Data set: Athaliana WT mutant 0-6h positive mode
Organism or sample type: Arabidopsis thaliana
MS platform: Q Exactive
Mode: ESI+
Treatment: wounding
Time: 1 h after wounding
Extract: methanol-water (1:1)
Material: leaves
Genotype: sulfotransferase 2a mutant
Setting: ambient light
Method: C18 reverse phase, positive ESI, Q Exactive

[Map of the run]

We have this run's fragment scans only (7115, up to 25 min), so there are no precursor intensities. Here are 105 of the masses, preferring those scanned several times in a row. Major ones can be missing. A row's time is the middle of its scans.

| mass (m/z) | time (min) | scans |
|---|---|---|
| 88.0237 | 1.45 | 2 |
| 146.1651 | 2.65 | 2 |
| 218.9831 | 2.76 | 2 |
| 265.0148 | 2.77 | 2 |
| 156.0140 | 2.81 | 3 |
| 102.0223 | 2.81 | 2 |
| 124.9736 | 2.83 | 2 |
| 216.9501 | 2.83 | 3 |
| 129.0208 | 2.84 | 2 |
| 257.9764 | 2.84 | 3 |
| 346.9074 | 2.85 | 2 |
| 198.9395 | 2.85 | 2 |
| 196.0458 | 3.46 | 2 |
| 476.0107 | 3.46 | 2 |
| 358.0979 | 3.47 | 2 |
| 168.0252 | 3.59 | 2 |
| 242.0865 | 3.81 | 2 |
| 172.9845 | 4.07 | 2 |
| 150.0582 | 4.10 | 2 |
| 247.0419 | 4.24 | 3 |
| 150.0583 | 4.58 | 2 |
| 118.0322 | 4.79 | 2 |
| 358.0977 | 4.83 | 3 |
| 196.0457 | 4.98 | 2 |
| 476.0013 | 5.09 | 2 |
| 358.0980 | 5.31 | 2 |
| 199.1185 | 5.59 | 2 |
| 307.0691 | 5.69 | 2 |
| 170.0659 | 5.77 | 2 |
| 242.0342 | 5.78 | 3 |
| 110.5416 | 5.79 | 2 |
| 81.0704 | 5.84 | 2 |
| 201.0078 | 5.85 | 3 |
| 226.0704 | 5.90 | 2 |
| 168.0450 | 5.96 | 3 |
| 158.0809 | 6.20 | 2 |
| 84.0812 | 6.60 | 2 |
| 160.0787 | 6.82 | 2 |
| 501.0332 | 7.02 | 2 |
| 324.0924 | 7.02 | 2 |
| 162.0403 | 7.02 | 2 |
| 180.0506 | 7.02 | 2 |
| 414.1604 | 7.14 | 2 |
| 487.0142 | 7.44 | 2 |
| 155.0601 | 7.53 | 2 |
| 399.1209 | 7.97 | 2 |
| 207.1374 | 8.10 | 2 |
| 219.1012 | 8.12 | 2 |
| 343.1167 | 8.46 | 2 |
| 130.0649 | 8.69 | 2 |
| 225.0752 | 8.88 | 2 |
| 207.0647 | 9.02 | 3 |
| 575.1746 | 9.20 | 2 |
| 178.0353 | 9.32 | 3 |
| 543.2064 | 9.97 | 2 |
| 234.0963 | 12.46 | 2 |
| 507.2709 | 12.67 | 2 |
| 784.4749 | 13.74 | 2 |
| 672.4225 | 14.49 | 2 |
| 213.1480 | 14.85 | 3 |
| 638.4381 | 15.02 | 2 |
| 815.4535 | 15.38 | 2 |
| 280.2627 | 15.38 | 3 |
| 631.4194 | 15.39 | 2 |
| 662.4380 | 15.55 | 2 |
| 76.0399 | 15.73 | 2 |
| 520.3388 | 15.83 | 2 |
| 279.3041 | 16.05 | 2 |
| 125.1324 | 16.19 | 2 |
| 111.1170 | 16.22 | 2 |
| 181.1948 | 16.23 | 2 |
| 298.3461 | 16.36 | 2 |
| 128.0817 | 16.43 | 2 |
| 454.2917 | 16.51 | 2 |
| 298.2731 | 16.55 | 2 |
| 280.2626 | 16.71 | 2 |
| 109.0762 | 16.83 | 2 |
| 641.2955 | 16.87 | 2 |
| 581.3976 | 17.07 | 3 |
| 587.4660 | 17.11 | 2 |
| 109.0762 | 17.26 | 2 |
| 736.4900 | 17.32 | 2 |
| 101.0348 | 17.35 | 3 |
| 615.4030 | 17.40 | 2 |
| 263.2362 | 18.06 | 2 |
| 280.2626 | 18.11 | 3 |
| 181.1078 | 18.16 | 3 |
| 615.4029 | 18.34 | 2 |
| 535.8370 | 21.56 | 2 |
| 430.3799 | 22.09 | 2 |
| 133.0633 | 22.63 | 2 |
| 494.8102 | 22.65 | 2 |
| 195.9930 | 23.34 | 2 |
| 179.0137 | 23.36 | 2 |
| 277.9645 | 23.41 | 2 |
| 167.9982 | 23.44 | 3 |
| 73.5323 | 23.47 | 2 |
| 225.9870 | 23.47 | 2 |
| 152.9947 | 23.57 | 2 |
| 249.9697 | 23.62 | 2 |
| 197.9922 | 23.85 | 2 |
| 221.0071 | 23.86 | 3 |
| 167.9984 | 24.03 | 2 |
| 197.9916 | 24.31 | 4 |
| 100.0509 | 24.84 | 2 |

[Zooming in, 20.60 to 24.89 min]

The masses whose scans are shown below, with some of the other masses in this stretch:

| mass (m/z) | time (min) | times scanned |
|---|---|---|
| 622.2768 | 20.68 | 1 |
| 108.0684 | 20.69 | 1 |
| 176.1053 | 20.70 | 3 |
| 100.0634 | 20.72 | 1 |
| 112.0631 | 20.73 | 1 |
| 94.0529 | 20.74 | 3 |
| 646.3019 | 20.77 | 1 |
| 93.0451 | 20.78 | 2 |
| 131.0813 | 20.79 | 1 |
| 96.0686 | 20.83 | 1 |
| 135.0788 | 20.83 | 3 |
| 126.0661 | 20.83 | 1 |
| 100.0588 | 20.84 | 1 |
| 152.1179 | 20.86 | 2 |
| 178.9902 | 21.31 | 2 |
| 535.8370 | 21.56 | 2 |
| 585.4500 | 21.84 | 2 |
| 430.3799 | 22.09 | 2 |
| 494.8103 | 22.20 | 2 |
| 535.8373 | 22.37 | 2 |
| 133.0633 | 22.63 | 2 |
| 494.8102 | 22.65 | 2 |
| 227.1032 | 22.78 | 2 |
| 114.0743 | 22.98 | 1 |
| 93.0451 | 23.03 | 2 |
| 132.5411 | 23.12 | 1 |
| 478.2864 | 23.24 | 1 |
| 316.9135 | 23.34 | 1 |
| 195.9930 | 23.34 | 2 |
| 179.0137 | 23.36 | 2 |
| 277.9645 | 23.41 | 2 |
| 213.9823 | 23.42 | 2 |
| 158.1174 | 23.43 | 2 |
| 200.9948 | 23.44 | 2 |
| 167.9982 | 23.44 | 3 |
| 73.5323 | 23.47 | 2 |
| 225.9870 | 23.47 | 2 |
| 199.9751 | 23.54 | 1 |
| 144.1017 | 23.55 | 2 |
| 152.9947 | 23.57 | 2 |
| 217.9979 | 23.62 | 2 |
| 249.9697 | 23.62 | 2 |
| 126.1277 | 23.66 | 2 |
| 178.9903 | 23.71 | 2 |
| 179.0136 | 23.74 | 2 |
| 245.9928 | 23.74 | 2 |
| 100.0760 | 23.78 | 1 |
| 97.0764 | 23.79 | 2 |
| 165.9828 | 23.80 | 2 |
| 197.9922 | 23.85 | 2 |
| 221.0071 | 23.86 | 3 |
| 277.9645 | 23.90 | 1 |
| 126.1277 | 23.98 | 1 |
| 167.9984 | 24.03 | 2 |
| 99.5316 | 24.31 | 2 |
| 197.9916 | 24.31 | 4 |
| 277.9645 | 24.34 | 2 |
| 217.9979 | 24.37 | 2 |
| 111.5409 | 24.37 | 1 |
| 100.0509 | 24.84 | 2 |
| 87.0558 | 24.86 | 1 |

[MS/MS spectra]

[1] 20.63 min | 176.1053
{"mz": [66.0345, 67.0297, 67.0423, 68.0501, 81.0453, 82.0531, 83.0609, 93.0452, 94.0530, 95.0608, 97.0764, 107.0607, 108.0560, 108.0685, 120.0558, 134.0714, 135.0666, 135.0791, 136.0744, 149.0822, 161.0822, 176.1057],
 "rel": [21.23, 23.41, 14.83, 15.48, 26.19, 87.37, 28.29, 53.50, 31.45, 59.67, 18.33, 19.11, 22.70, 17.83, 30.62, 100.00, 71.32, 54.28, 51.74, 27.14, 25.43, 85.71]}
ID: Small ions: 135.0666 C6H7N4+, 134.0714 C7H8N3+, 120.0558 C6H6N3+, 108.0560 C5H6N3+, 107.0607 C6H7N2+, 97.0764 C5H9N2+, 83.0609 C4H7N2+, 68.0501 C4H6N+, 66.0345 C4H4N+.

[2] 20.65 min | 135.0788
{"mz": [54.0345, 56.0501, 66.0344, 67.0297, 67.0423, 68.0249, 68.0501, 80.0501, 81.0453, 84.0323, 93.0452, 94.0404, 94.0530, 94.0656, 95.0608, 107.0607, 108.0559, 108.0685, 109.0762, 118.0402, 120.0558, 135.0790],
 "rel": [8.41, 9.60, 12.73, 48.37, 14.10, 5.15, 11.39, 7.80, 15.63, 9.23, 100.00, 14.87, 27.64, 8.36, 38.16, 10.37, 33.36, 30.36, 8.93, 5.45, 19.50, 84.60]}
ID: Precursor loses HCN to 108.0685. Small ions: 120.0558 C6H6N3+, 108.0559 C5H6N3+, 107.0607 C6H7N2+, 95.0608 C5H7N2+, 94.0656 C6H8N+, 94.0404 C4H4N3+, 93.0452 C5H5N2+, 81.0453 C4H5N2+, 80.0501 C5H6N+, 68.0501 C4H6N+, 67.0297 C3H3N2+, 66.0344 C4H4N+, 56.0501 C3H6N+.

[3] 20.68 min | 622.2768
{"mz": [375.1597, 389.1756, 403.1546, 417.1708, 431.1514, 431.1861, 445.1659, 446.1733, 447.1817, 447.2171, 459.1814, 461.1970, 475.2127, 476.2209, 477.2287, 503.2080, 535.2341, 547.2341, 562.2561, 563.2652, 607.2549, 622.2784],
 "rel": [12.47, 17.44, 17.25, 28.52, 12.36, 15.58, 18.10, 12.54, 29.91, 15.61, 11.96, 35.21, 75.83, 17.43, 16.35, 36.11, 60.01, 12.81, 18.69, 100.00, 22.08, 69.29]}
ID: Precursor loses C6H10O4 to 476.2209. Candidate ion formulas, none certain: C31H45NO10P+, score 0.14.

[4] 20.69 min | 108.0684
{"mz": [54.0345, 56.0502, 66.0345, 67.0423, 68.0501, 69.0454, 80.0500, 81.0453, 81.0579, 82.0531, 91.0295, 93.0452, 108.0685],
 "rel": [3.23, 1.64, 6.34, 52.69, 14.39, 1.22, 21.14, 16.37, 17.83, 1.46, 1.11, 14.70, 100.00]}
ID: Precursor loses HCN to 81.0579. Small ions: 93.0452 C5H5N2+, 81.0453 C4H5N2+, 80.0500 C5H6N+, 68.0501 C4H6N+, 66.0345 C4H4N+, 54.0345 C3H4N+.

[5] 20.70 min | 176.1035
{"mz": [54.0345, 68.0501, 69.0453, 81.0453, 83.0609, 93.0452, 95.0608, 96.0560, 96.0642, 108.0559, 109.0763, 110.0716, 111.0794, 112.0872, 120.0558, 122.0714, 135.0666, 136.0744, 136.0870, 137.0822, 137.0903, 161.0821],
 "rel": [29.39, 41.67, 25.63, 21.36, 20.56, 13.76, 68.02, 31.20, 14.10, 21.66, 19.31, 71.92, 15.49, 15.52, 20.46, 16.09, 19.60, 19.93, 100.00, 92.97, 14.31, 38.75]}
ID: Precursor loses 3 H2O to 122.0714, CH2O2 + H2O to 112.0872. Small ions: 112.0872 C5H10N3+, 110.0716 C5H8N3+, 109.0763 C6H9N2+, 83.0609 C4H7N2+, 69.0453 C3H5N2+, 68.0501 C4H6N+, 54.0345 C3H4N+.

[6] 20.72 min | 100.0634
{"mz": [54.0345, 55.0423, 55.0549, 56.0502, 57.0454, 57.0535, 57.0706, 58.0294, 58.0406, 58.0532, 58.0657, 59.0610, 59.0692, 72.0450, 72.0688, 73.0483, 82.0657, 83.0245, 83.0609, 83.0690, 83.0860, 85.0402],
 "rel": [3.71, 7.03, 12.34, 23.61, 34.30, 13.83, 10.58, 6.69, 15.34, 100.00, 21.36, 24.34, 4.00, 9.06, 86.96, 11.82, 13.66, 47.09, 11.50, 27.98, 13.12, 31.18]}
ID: Precursor loses CO to 72.0688, C2H2O to 58.0532. Small ions: 85.0402 C3H5N2O+, 83.0609 C4H7N2+, 72.0450 C3H6NO+, 59.0610 C2H7N2+, 58.0657 C3H8N+, 58.0294 C2H4NO+, 57.0454 C2H5N2+, 56.0502 C3H6N+, 55.0549 C4H7+.

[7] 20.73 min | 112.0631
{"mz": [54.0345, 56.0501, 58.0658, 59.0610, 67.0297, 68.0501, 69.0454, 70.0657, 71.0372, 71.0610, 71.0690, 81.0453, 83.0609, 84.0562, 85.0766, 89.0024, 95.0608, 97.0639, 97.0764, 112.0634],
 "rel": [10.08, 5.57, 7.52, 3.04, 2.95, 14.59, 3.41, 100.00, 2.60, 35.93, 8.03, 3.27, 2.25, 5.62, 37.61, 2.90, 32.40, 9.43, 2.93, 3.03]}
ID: Small ions: 95.0608 C5H7N2+, 84.0562 C3H6N3+, 71.0610 C3H7N2+, 70.0657 C4H8N+, 68.0501 C4H6N+, 58.0658 C3H8N+, 56.0501 C3H6N+, 54.0345 C3H4N+.

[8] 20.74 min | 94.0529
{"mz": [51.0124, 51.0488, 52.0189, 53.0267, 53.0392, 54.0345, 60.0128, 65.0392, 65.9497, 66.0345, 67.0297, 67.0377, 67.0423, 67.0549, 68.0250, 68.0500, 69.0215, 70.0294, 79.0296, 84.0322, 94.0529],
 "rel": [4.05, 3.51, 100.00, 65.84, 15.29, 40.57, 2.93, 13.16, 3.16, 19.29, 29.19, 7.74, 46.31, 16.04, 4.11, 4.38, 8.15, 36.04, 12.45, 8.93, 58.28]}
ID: Precursor loses HCN to 67.0423. Small ions: 79.0296 C4H3N2+, 67.0297 C3H3N2+, 66.0345 C4H4N+, 65.0392 C5H5+, 54.0345 C3H4N+, 53.0392 C4H5+, 52.0189 C3H2N+.

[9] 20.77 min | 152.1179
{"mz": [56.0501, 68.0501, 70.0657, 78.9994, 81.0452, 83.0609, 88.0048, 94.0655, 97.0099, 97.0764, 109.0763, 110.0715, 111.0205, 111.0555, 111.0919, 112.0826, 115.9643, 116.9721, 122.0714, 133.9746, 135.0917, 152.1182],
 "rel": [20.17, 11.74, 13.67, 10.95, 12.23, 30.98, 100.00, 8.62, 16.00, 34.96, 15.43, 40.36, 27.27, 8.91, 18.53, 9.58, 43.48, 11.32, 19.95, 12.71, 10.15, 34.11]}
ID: Best ion formula, uncertain: C8H14N3+.
Peak assignments: m/z 56.0501 C3H6N+ (loss of C5H8N2); m/z 68.0501 C4H6N+ (loss of C4H8N2); m/z 70.0657 C4H8N+ (loss of C4H6N2); m/z 81.0452 C4H5N2+ (loss of C4H9N); m/z 83.0609 C4H7N2+ (loss of C4H7N); m/z 94.0655 C6H8N+ (loss of C2H6N2); m/z 97.0764 C5H9N2+ (loss of C3H5N); m/z 109.0763 C6H9N2+ (loss of C2H5N); m/z 110.0715 C5H8N3+ (loss of C3H6); m/z 111.0919 C6H11N2+ (loss of C2H3N); m/z 122.0714 C6H8N3+ (loss of C2H6); m/z 135.0917 C8H11N2+ (loss of NH3); m/z 152.1182 precursor

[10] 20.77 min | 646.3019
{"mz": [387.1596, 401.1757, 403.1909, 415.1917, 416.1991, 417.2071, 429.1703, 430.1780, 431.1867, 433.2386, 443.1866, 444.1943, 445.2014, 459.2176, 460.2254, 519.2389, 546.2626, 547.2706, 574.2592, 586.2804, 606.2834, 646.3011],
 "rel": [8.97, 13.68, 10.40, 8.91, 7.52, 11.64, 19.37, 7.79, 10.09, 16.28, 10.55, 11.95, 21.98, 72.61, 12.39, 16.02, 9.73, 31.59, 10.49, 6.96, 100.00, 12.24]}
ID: Best ion formula, uncertain: C38H40N5O5+. This ion alone may not settle the call.
Peak assignments: m/z 387.1596 C25H23O4+; m/z 401.1757 C26H25O4+; m/z 403.1909 C26H27O4+; m/z 416.1991 C25H26N3O3+; m/z 429.1703 C27H25O5+; m/z 430.1780 C25H24N3O4+; m/z 445.2014 C28H29O5+; m/z 460.2254 C27H30N3O4+ (loss of C11H10N2O); m/z 519.2389 C32H31N4O3+ (loss of C6H9NO2); m/z 547.2706 C34H35N4O3+ (loss of C4H5NO2); m/z 606.2834 C36H38N4O5+•; m/z 646.3011 precursor

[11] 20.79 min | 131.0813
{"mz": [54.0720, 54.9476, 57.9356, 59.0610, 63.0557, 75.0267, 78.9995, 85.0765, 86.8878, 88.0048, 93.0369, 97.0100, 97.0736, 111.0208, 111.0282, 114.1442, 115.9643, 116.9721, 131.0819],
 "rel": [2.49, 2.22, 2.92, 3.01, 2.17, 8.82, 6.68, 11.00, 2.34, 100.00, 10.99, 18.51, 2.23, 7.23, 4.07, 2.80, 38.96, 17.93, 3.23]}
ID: Best ion formula, uncertain: C5H11N2O2+. This ion alone may not settle the call. Some main peaks are unassigned, so the spectrum may be mixed.

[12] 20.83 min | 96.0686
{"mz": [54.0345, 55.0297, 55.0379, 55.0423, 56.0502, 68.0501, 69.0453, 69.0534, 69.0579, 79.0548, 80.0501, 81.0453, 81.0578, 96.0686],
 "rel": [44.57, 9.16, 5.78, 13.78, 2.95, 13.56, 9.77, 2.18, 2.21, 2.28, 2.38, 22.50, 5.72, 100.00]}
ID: Small ions: 81.0453 C4H5N2+, 80.0501 C5H6N+, 69.0453 C3H5N2+, 68.0501 C4H6N+, 56.0502 C3H6N+, 55.0297 C2H3N2+, 54.0345 C3H4N+.

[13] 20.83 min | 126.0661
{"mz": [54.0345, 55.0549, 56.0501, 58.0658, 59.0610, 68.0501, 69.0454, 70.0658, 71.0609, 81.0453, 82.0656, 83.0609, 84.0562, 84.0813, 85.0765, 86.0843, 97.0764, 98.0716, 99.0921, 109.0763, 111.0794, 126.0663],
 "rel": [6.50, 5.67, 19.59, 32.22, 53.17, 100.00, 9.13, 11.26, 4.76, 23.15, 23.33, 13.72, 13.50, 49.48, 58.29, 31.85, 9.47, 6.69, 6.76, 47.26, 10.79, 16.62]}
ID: Ion C5H8N3O+, likely [M+H]+ of C5H7N3O; structure open.
Peak assignments: m/z 54.0345 C3H4N+ (loss of C2H4N2O); m/z 55.0549 C4H7+ (loss of CHN3O); m/z 56.0501 C3H6N+ (loss of C2H2N2O); m/z 58.0658 C3H8N+ (loss of C2N2O); m/z 59.0610 C2H7N2+ (loss of C3HNO); m/z 68.0501 C4H6N+ (loss of CH2N2O); m/z 69.0454 C3H5N2+ (loss of C2H3NO); m/z 70.0658 C4H8N+ (loss of CN2O); m/z 71.0609 C3H7N2+ (loss of C2HNO); m/z 81.0453 C4H5N2+ (loss of CH3NO); m/z 83.0609 C4H7N2+ (loss of HNCO); m/z 84.0562 C3H6N3+ (loss of C2H2O); m/z 98.0716 C4H8N3+ (loss of CO); m/z 126.0663 precursor

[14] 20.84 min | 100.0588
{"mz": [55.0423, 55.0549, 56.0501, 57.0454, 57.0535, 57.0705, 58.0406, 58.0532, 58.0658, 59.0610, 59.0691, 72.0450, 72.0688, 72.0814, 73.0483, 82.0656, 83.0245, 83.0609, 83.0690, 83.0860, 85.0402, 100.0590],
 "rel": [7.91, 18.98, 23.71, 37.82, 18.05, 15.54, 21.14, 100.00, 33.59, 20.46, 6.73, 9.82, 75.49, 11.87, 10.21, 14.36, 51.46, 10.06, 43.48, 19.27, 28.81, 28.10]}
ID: Precursor loses HCN to 73.0483, HNCO to 57.0535.

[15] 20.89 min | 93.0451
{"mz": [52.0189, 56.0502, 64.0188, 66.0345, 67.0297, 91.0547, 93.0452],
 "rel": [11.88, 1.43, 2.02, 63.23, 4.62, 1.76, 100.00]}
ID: Ion C5H5N2+, likely [M+H]+ of C5H4N2; structure open.
Peak assignments: m/z 52.0189 C3H2N+ (loss of C2H3N); m/z 66.0345 C4H4N+ (loss of HCN); m/z 67.0297 C3H3N2+ (loss of C2H2); m/z 93.0452 precursor

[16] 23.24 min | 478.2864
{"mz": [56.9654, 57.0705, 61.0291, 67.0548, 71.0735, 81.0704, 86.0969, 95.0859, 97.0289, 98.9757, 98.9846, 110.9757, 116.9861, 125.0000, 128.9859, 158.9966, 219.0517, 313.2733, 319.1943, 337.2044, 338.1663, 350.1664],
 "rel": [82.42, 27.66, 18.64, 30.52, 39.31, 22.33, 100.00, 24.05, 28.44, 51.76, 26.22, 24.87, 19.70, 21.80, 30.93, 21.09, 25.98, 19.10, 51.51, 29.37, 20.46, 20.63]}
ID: Small ions: 97.0289 C5H5O2+, 95.0859 C7H11+, 86.0969 C5H12N+, 81.0704 C6H9+, 67.0548 C5H7+, 61.0291 C2H5O2+, 57.0705 C4H9+.

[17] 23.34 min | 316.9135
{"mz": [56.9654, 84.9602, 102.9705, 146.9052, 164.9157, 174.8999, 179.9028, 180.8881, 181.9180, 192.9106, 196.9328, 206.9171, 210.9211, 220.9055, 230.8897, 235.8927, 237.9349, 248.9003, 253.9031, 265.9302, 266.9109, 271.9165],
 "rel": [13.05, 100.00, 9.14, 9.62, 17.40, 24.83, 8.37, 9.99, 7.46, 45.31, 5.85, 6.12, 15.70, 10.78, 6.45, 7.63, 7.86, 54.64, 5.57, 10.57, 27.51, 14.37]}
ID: Reads as inorganic or metal-containing ion.

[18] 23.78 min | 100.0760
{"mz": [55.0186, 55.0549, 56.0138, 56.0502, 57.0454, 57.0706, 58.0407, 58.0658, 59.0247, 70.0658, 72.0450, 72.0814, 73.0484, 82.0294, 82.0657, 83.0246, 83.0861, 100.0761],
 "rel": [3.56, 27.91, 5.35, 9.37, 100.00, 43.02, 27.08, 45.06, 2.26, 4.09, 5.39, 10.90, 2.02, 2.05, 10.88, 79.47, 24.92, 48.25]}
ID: Best ion formula, uncertain: C5H10NO+.

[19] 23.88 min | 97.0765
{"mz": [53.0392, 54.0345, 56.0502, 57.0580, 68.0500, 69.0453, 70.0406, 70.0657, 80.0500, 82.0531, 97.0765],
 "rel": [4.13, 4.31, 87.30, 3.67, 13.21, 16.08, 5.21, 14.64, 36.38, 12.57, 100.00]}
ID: Precursor loses NH3 to 80.0500, HCN to 70.0657, C2H4 to 69.0453. Small ions: 80.0500 C5H6N+, 70.0657 C4H8N+, 69.0453 C3H5N2+, 68.0500 C4H6N+, 56.0502 C3H6N+.

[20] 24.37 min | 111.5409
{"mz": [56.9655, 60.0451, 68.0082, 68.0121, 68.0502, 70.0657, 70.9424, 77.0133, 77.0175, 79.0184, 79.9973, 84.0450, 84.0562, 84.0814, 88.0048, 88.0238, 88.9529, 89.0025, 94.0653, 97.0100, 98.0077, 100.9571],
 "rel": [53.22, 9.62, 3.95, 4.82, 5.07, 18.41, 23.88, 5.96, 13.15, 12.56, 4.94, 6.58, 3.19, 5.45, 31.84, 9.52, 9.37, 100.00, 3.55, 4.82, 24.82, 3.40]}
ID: Unknown.

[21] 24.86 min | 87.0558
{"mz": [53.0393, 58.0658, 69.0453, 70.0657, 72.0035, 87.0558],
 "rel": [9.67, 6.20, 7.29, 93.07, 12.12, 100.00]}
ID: Small ions: 69.0453 C3H5N2+.

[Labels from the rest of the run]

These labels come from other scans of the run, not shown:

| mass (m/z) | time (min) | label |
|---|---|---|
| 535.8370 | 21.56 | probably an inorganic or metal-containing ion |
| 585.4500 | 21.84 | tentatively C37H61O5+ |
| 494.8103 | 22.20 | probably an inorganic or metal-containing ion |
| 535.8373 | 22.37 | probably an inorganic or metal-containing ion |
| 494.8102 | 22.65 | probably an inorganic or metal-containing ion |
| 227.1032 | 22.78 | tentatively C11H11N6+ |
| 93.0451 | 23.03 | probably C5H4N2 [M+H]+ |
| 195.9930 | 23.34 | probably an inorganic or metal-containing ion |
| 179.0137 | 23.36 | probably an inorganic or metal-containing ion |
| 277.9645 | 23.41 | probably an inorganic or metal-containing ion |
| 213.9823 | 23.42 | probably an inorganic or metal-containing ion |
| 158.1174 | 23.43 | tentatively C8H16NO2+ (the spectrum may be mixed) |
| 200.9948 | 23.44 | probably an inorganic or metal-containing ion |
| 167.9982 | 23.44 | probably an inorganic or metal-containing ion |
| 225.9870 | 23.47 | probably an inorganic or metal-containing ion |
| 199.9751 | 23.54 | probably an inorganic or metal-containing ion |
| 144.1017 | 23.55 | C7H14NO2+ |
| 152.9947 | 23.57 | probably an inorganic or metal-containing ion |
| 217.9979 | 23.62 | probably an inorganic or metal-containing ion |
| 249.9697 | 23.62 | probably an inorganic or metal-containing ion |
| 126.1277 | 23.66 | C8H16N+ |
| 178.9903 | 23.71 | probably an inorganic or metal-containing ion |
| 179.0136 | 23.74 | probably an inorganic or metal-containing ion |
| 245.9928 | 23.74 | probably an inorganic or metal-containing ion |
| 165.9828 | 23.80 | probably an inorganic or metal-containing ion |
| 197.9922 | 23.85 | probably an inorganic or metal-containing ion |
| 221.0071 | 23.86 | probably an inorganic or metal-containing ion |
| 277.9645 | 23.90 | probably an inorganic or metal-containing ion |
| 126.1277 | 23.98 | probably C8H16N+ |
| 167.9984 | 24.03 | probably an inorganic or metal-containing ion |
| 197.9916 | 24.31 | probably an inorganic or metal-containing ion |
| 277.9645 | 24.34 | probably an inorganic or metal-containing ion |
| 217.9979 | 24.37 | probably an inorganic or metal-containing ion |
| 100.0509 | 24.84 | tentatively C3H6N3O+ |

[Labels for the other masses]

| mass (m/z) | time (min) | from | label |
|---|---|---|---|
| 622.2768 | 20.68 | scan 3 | unknown |
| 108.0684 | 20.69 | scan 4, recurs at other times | unknown (perhaps background, or a peak's tail) |
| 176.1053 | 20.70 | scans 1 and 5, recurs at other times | unknown (perhaps background, or a peak's tail) |
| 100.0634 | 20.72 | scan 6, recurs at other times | unknown (perhaps background, or a peak's tail) |
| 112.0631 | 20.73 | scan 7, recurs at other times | unknown (perhaps background, or a peak's tail) |
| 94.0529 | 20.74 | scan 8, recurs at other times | unknown (perhaps background, or a peak's tail) |
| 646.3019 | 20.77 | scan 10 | tentatively C38H40N5O5+ |
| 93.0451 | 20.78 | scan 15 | probably C5H4N2 [M+H]+ |
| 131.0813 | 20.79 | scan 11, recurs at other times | tentatively C5H11N2O2+ (the spectrum may be mixed) (perhaps background, or a peak's tail) |
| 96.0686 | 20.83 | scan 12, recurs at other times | unknown (perhaps background, or a peak's tail) |
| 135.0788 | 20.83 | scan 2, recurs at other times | unknown (perhaps background, or a peak's tail) |
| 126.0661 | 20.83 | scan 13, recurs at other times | probably C5H7N3O [M+H]+ (perhaps background, or a peak's tail) |
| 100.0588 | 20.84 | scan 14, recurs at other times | unknown (perhaps background, or a peak's tail) |
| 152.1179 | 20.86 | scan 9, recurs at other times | tentatively C8H14N3+ (perhaps background, or a peak's tail) |
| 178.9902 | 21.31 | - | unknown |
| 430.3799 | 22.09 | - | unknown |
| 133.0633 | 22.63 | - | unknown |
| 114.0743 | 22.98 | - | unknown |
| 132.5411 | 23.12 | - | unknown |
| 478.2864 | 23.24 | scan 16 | unknown |
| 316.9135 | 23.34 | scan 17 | probably an inorganic or metal-containing ion |
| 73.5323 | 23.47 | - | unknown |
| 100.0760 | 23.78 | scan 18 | tentatively C5H10NO+ |
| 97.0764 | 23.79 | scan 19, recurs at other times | unknown (perhaps background, or a peak's tail) |
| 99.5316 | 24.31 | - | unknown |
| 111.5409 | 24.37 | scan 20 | unknown |
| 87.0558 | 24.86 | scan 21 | unknown |